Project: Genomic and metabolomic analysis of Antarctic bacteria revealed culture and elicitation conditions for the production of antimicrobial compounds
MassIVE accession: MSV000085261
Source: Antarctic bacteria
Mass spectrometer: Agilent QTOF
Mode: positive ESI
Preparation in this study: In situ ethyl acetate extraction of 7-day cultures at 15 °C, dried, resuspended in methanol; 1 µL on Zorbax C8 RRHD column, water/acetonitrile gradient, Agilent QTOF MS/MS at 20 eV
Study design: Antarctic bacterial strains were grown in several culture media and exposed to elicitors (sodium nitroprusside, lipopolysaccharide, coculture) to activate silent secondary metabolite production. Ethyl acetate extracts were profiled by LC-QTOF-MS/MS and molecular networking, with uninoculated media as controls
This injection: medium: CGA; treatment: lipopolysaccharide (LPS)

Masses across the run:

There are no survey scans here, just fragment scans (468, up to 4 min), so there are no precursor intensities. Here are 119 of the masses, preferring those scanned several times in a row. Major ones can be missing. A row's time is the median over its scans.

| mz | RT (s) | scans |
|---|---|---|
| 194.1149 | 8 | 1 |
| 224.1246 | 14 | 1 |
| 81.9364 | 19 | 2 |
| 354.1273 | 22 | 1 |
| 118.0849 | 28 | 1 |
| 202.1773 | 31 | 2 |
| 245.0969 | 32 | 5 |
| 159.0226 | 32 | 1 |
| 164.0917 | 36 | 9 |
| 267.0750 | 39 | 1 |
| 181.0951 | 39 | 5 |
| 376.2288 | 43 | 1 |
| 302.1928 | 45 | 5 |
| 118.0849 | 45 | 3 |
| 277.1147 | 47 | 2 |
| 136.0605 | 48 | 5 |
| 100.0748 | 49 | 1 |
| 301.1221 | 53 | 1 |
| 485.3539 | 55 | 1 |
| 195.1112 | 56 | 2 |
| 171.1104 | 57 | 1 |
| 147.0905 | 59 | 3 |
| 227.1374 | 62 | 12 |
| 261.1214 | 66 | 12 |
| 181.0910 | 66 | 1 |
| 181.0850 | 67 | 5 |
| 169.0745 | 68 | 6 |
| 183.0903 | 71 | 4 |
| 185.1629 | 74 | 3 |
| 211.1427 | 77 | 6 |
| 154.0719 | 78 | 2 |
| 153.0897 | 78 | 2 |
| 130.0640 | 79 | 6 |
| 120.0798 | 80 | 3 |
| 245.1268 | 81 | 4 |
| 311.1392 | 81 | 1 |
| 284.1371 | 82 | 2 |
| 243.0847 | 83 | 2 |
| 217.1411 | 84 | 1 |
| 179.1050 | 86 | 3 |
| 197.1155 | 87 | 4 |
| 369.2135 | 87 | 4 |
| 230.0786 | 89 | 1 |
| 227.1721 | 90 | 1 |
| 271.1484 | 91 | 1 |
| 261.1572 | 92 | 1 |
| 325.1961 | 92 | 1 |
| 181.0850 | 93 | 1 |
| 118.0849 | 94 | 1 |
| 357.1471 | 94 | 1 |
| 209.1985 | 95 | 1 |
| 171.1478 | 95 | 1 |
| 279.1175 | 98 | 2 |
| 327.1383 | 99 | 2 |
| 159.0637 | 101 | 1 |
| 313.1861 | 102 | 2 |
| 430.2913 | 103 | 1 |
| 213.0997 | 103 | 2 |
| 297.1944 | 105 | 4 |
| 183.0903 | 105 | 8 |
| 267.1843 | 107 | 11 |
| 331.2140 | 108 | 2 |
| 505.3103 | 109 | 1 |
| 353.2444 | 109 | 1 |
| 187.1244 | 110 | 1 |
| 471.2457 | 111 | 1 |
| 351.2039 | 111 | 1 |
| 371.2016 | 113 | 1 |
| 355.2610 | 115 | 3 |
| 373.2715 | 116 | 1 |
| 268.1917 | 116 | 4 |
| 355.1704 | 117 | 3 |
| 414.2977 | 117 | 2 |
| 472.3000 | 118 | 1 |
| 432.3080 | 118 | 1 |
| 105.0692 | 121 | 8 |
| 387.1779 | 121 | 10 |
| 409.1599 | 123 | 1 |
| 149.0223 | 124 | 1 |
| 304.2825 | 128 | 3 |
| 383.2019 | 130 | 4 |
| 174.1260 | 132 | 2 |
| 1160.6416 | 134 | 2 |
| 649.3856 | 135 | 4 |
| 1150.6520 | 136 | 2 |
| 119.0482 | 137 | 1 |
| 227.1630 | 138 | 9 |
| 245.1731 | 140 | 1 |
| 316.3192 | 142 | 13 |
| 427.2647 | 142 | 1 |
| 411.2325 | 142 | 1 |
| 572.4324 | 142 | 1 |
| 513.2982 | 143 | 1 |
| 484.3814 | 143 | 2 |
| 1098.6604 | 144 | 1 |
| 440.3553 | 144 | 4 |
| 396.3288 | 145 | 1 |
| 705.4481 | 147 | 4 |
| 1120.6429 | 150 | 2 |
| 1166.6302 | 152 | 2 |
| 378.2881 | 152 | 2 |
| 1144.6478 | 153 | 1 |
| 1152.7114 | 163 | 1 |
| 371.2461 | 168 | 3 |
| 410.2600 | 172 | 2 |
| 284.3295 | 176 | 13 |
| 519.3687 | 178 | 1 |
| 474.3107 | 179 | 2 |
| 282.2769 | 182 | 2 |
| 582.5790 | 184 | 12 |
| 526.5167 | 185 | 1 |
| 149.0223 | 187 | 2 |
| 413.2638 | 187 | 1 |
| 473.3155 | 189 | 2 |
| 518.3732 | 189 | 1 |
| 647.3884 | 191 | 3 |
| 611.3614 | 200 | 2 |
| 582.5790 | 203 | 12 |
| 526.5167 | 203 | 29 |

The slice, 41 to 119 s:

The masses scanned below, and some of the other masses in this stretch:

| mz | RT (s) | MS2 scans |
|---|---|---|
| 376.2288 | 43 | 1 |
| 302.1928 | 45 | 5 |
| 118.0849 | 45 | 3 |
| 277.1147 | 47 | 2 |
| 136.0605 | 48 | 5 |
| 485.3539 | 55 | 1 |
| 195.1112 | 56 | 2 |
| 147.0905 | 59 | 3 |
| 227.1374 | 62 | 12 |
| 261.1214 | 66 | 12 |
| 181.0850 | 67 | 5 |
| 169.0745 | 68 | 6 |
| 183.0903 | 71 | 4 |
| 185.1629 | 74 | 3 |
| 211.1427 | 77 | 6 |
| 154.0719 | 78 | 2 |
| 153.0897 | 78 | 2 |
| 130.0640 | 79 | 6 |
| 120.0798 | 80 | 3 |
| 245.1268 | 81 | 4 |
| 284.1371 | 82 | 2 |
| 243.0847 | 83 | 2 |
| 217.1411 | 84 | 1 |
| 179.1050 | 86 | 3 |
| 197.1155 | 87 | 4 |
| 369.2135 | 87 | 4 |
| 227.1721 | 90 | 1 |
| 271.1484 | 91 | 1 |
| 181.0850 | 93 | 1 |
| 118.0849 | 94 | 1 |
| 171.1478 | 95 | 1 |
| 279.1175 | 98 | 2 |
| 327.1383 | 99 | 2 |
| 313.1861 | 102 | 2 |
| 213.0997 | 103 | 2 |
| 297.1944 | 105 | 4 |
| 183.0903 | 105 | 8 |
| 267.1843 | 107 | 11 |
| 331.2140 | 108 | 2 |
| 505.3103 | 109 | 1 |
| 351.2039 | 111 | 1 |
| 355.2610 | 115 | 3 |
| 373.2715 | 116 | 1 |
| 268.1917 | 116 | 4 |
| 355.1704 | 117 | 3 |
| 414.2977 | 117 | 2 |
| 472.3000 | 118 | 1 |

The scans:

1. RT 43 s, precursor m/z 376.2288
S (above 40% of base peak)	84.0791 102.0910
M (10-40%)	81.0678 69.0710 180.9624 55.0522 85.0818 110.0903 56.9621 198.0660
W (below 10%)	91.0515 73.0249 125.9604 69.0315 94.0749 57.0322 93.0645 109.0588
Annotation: Formula candidates: C16H35NNaO7+ 0.74. Top candidate: [M+Na]+ of C16H35NO7. Under C16H35NNaO7+: assigned ions: 102.0910 C5H12NO+, 84.0791 C5H10N+, 69.0710 C5H9+, 69.0315 C2H6NaO+, 57.0322 C3H5O+. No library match.

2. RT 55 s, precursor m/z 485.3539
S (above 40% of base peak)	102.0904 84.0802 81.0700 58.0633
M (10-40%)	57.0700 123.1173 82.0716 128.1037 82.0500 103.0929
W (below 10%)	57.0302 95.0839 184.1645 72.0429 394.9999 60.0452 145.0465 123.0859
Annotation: Likely formula C26H48N2O6 ([M+H]+, ion C26H49N2O6+). Confidence 0.75.
Candidates for C26H48N2O6 [M+H]+, with the chance of each: CC1(C)CC(OC(=O)CCC(=O)OC2CC(C)(C)N(CCO)C(C)(C)C2)CC(C)(C)N1CCO, p=0.28; CC1(C)CC(OC(=O)CCCCCCC(=O)OC2CC(C)(C)N(O)C(C)(C)C2)CC(C)(C)N1O, p=0.04; CC1(C)CC(C(CC(=O)O)(C(=O)O)C2CC(C)(C)N(CCO)C(C)(C)C2)CC(C)(C)N1CCO, p=0.03; CC(O)N1C(C)(C)CC(OC(=O)CCC(=O)OC2CC(C)(C)N(C(C)O)C(C)(C)C2)CC1(C)C, p=0.03; none of these, p=0.62
Peak formulas, by exact mass: m/z 123.1173 C9H15+; m/z 102.0904 C5H12NO+; m/z 95.0839 C7H11+; m/z 84.0802 C5H10N+; m/z 81.0700 C6H9+; m/z 72.0429 C3H6NO+; m/z 60.0452 C2H6NO+; m/z 58.0633 C3H8N+; m/z 57.0700 C4H9+

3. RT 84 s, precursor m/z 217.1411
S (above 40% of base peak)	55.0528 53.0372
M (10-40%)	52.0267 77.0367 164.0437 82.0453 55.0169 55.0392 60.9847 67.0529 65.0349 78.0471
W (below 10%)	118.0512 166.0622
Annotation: By mass alone: 55.0528 C4H7+, 55.0169 C3H3O+. No confident formula. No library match.

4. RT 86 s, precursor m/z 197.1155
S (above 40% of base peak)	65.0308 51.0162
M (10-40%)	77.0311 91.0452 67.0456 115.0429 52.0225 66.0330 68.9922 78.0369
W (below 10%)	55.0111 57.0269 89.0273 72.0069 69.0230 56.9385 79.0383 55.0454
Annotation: Composition C11H17O3+; not identified further. A better scan would help confirm this. Much of the strong signal is not assigned to this ion.

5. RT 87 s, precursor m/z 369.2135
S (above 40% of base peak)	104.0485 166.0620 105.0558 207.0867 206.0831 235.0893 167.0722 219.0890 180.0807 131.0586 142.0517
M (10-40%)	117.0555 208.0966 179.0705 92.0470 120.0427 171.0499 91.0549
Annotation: Tentative composition C22H29N2O3+. A better scan would help confirm this. Confidence 0.65.
Peak formulas, by exact mass: m/z 208.0966 C11H14NO3+; m/z 180.0807 C13H10N+; m/z 179.0705 C10H11O3+; m/z 131.0586 C8H7N2+; m/z 120.0427 C7H6NO+; m/z 117.0555 C5H9O3+; m/z 105.0558 C4H9O3+; m/z 104.0485 C7H6N+; m/z 91.0549 C7H7+

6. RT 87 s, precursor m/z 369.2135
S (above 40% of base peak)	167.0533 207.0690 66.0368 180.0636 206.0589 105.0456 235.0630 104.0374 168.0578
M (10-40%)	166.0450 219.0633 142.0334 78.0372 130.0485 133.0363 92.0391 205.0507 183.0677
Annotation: Tentative composition C22H29N2O3+. A better scan would help confirm this. Much of the strong signal is not assigned to this ion.

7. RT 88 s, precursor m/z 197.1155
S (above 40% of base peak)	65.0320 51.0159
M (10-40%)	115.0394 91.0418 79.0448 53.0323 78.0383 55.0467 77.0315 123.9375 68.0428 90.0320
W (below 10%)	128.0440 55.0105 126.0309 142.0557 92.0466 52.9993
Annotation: Composition C11H17O3+; not identified further. A better scan would help confirm this. Much of the strong signal is not assigned to this ion.

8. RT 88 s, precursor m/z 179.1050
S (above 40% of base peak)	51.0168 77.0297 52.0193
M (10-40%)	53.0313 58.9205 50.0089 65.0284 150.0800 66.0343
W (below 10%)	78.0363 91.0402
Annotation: Tentative composition C11H15O2+. A better scan would help confirm this. Much of the strong signal is not assigned to this ion.

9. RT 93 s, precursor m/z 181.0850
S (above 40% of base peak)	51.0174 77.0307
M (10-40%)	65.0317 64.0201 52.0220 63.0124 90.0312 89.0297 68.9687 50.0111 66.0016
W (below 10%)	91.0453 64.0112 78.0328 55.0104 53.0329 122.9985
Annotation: Tentative composition C10H13O3+. Much of the strong signal is not assigned to this ion.

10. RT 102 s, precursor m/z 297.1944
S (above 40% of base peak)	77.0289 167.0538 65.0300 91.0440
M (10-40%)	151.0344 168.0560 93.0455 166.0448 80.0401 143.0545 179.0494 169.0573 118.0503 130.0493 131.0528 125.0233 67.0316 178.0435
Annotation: Composition C19H25N2O+; not identified further. A better scan would help confirm this. Much of the strong signal is not assigned to this ion.

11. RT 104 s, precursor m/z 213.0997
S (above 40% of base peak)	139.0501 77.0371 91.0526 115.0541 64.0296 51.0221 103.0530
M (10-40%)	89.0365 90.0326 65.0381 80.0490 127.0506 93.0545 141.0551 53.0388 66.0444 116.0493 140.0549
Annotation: Likely formula C13H12N2O ([M+H]+, ion C13H13N2O+). A better scan would help confirm this. Confidence 0.75.
Candidates for C13H12N2O [M+H]+, with the chance of each: (4-phenyldiazenylphenyl)methanol, OCc1ccc(N=Nc2ccccc2)cc1, p=0.07; 2-methyl-4-phenyldiazenylphenol, Cc1cc(N=Nc2ccccc2)ccc1O, p=0.07; none of these, p=0.86
Peak formulas, by exact mass: m/z 116.0493 C8H6N+ (C5H7NO lost); m/z 115.0541 C9H7+ (C4H6N2O lost); m/z 103.0530 C8H7+; m/z 91.0526 C7H7+; m/z 90.0326 C6H4N+; m/z 80.0490 C5H6N+; m/z 77.0371 C6H5+; m/z 65.0381 C5H5+; m/z 53.0388 C4H5+; m/z 51.0221 C4H3+

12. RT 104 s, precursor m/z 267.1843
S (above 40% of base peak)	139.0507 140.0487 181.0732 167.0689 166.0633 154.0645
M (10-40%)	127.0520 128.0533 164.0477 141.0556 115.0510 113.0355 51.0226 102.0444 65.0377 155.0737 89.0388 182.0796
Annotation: Reads as calcium adduct ion (CaC14H29NO+). Confidence 0.55.

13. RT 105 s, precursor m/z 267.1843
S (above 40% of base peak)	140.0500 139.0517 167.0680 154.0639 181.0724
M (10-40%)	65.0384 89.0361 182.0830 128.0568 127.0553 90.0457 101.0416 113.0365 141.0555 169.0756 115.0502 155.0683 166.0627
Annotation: Reads as calcium adduct ion (CaC14H29NO+). Confidence 0.55.

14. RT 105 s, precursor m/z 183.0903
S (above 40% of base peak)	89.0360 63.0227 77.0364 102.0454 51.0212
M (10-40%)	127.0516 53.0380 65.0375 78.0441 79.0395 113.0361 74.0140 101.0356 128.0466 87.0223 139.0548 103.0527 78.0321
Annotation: Likely formula C12H10N2 ([M+H]+, ion C12H11N2+). Confidence 0.96.
Candidates for C12H10N2 [M+H]+, with the chance of each: 5,10-dihydrophenazine, c1ccc2c(c1)Nc1ccccc1N2, p=0.07; 9H-carbazol-3-amine, Nc1ccc2[nH]c3ccccc3c2c1, p=0.05; none of these, p=0.88
Peak formulas, by exact mass: m/z 139.0548 C11H7+ (CH4N2 lost); m/z 103.0527 C8H7+ (C4H4N2 lost); m/z 78.0321 C5H4N+; m/z 65.0375 C5H5+; m/z 63.0227 C5H3+; m/z 53.0380 C4H5+; m/z 51.0212 C4H3+

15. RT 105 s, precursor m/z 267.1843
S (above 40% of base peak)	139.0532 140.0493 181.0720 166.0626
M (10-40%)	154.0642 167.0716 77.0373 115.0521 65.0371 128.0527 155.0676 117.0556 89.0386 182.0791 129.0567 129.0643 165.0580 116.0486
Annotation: Reads as calcium adduct ion (CaC14H29NO+). Confidence 0.55.

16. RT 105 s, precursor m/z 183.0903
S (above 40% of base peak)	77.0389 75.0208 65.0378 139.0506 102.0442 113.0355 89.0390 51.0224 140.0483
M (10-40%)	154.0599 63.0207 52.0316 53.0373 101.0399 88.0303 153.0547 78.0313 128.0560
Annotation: Composition C12H11N2+; not identified further. A better scan would help confirm this. Much of the strong signal is not assigned to this ion.

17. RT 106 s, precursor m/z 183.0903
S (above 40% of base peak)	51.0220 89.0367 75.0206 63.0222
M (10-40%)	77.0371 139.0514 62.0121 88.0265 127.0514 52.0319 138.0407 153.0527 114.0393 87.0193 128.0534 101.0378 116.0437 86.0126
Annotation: Composition C12H11N2+; not identified further. A better scan would help confirm this. Much of the strong signal is not assigned to this ion.

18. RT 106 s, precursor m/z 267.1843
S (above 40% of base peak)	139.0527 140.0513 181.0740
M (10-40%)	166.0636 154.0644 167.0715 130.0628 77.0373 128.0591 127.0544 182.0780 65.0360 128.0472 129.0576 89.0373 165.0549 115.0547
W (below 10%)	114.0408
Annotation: Reads as calcium adduct ion (CaC14H29NO+). Confidence 0.55.

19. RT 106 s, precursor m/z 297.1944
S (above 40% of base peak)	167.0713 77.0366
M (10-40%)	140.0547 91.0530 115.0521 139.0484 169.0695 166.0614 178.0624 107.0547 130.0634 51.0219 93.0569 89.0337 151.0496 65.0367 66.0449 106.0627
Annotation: Composition C19H25N2O+; not identified further. A better scan would help confirm this. Much of the strong signal is not assigned to this ion.

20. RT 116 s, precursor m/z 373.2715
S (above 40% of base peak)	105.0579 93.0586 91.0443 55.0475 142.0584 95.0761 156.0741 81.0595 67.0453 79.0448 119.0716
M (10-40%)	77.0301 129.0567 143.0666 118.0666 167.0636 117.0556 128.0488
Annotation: No confident formula. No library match.

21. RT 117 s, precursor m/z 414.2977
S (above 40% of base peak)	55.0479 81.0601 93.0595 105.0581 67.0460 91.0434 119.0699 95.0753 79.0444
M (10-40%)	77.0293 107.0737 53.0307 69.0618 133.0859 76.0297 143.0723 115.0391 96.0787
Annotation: Composition C26H40NO3+; not identified further. A better scan would help confirm this. Much of the strong signal is not assigned to this ion.

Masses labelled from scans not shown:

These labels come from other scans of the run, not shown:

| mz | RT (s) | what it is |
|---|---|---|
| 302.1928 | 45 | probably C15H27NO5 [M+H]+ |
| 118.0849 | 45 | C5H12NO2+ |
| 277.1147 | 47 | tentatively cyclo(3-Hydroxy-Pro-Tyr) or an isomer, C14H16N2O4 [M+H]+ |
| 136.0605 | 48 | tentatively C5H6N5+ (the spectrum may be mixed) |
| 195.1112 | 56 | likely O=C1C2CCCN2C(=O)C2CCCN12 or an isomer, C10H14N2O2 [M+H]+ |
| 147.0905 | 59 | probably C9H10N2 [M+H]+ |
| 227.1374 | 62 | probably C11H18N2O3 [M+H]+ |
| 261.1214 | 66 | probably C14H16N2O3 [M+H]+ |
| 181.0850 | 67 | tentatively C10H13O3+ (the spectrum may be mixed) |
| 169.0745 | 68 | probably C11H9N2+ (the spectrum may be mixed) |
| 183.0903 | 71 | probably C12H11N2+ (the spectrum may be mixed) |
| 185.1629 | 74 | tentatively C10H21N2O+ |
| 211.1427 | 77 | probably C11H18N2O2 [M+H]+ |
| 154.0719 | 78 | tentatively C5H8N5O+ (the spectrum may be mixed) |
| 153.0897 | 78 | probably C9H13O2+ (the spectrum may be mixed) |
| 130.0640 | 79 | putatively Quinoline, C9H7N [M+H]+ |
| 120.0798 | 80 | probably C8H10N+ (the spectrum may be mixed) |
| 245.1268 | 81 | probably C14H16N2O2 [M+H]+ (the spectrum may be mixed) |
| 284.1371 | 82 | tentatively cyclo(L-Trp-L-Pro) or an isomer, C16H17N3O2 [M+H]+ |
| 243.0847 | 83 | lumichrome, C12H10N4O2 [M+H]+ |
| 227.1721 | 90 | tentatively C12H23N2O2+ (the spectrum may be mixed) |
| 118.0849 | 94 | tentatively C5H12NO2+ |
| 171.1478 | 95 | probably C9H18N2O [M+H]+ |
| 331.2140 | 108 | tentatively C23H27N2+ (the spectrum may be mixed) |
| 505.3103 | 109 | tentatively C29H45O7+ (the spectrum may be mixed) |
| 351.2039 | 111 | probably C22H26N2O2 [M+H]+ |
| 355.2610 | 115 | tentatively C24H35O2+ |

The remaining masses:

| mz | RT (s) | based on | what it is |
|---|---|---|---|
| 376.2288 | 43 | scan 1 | no label |
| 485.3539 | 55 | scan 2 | probably C26H48N2O6 [M+H]+ |
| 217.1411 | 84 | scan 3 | no label |
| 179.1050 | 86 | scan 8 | tentatively C11H15O2+ (the spectrum may be mixed) |
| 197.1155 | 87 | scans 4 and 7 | probably C11H17O3+ (the spectrum may be mixed) |
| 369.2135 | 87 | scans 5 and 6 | tentatively C22H29N2O3+ |
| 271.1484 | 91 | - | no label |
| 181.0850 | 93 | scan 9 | tentatively C10H13O3+ (the spectrum may be mixed) |
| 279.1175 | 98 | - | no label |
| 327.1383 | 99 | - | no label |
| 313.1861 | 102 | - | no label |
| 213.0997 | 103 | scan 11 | probably C13H12N2O [M+H]+ |
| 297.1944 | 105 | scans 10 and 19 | probably C19H25N2O+ (the spectrum may be mixed) |
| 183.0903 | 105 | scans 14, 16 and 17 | probably C12H10N2 [M+H]+ |
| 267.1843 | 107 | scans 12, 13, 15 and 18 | probably a calcium adduct ion |
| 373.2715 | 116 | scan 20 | no label |
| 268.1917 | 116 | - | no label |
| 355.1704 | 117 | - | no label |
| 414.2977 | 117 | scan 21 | probably C26H40NO3+ (the spectrum may be mixed) |
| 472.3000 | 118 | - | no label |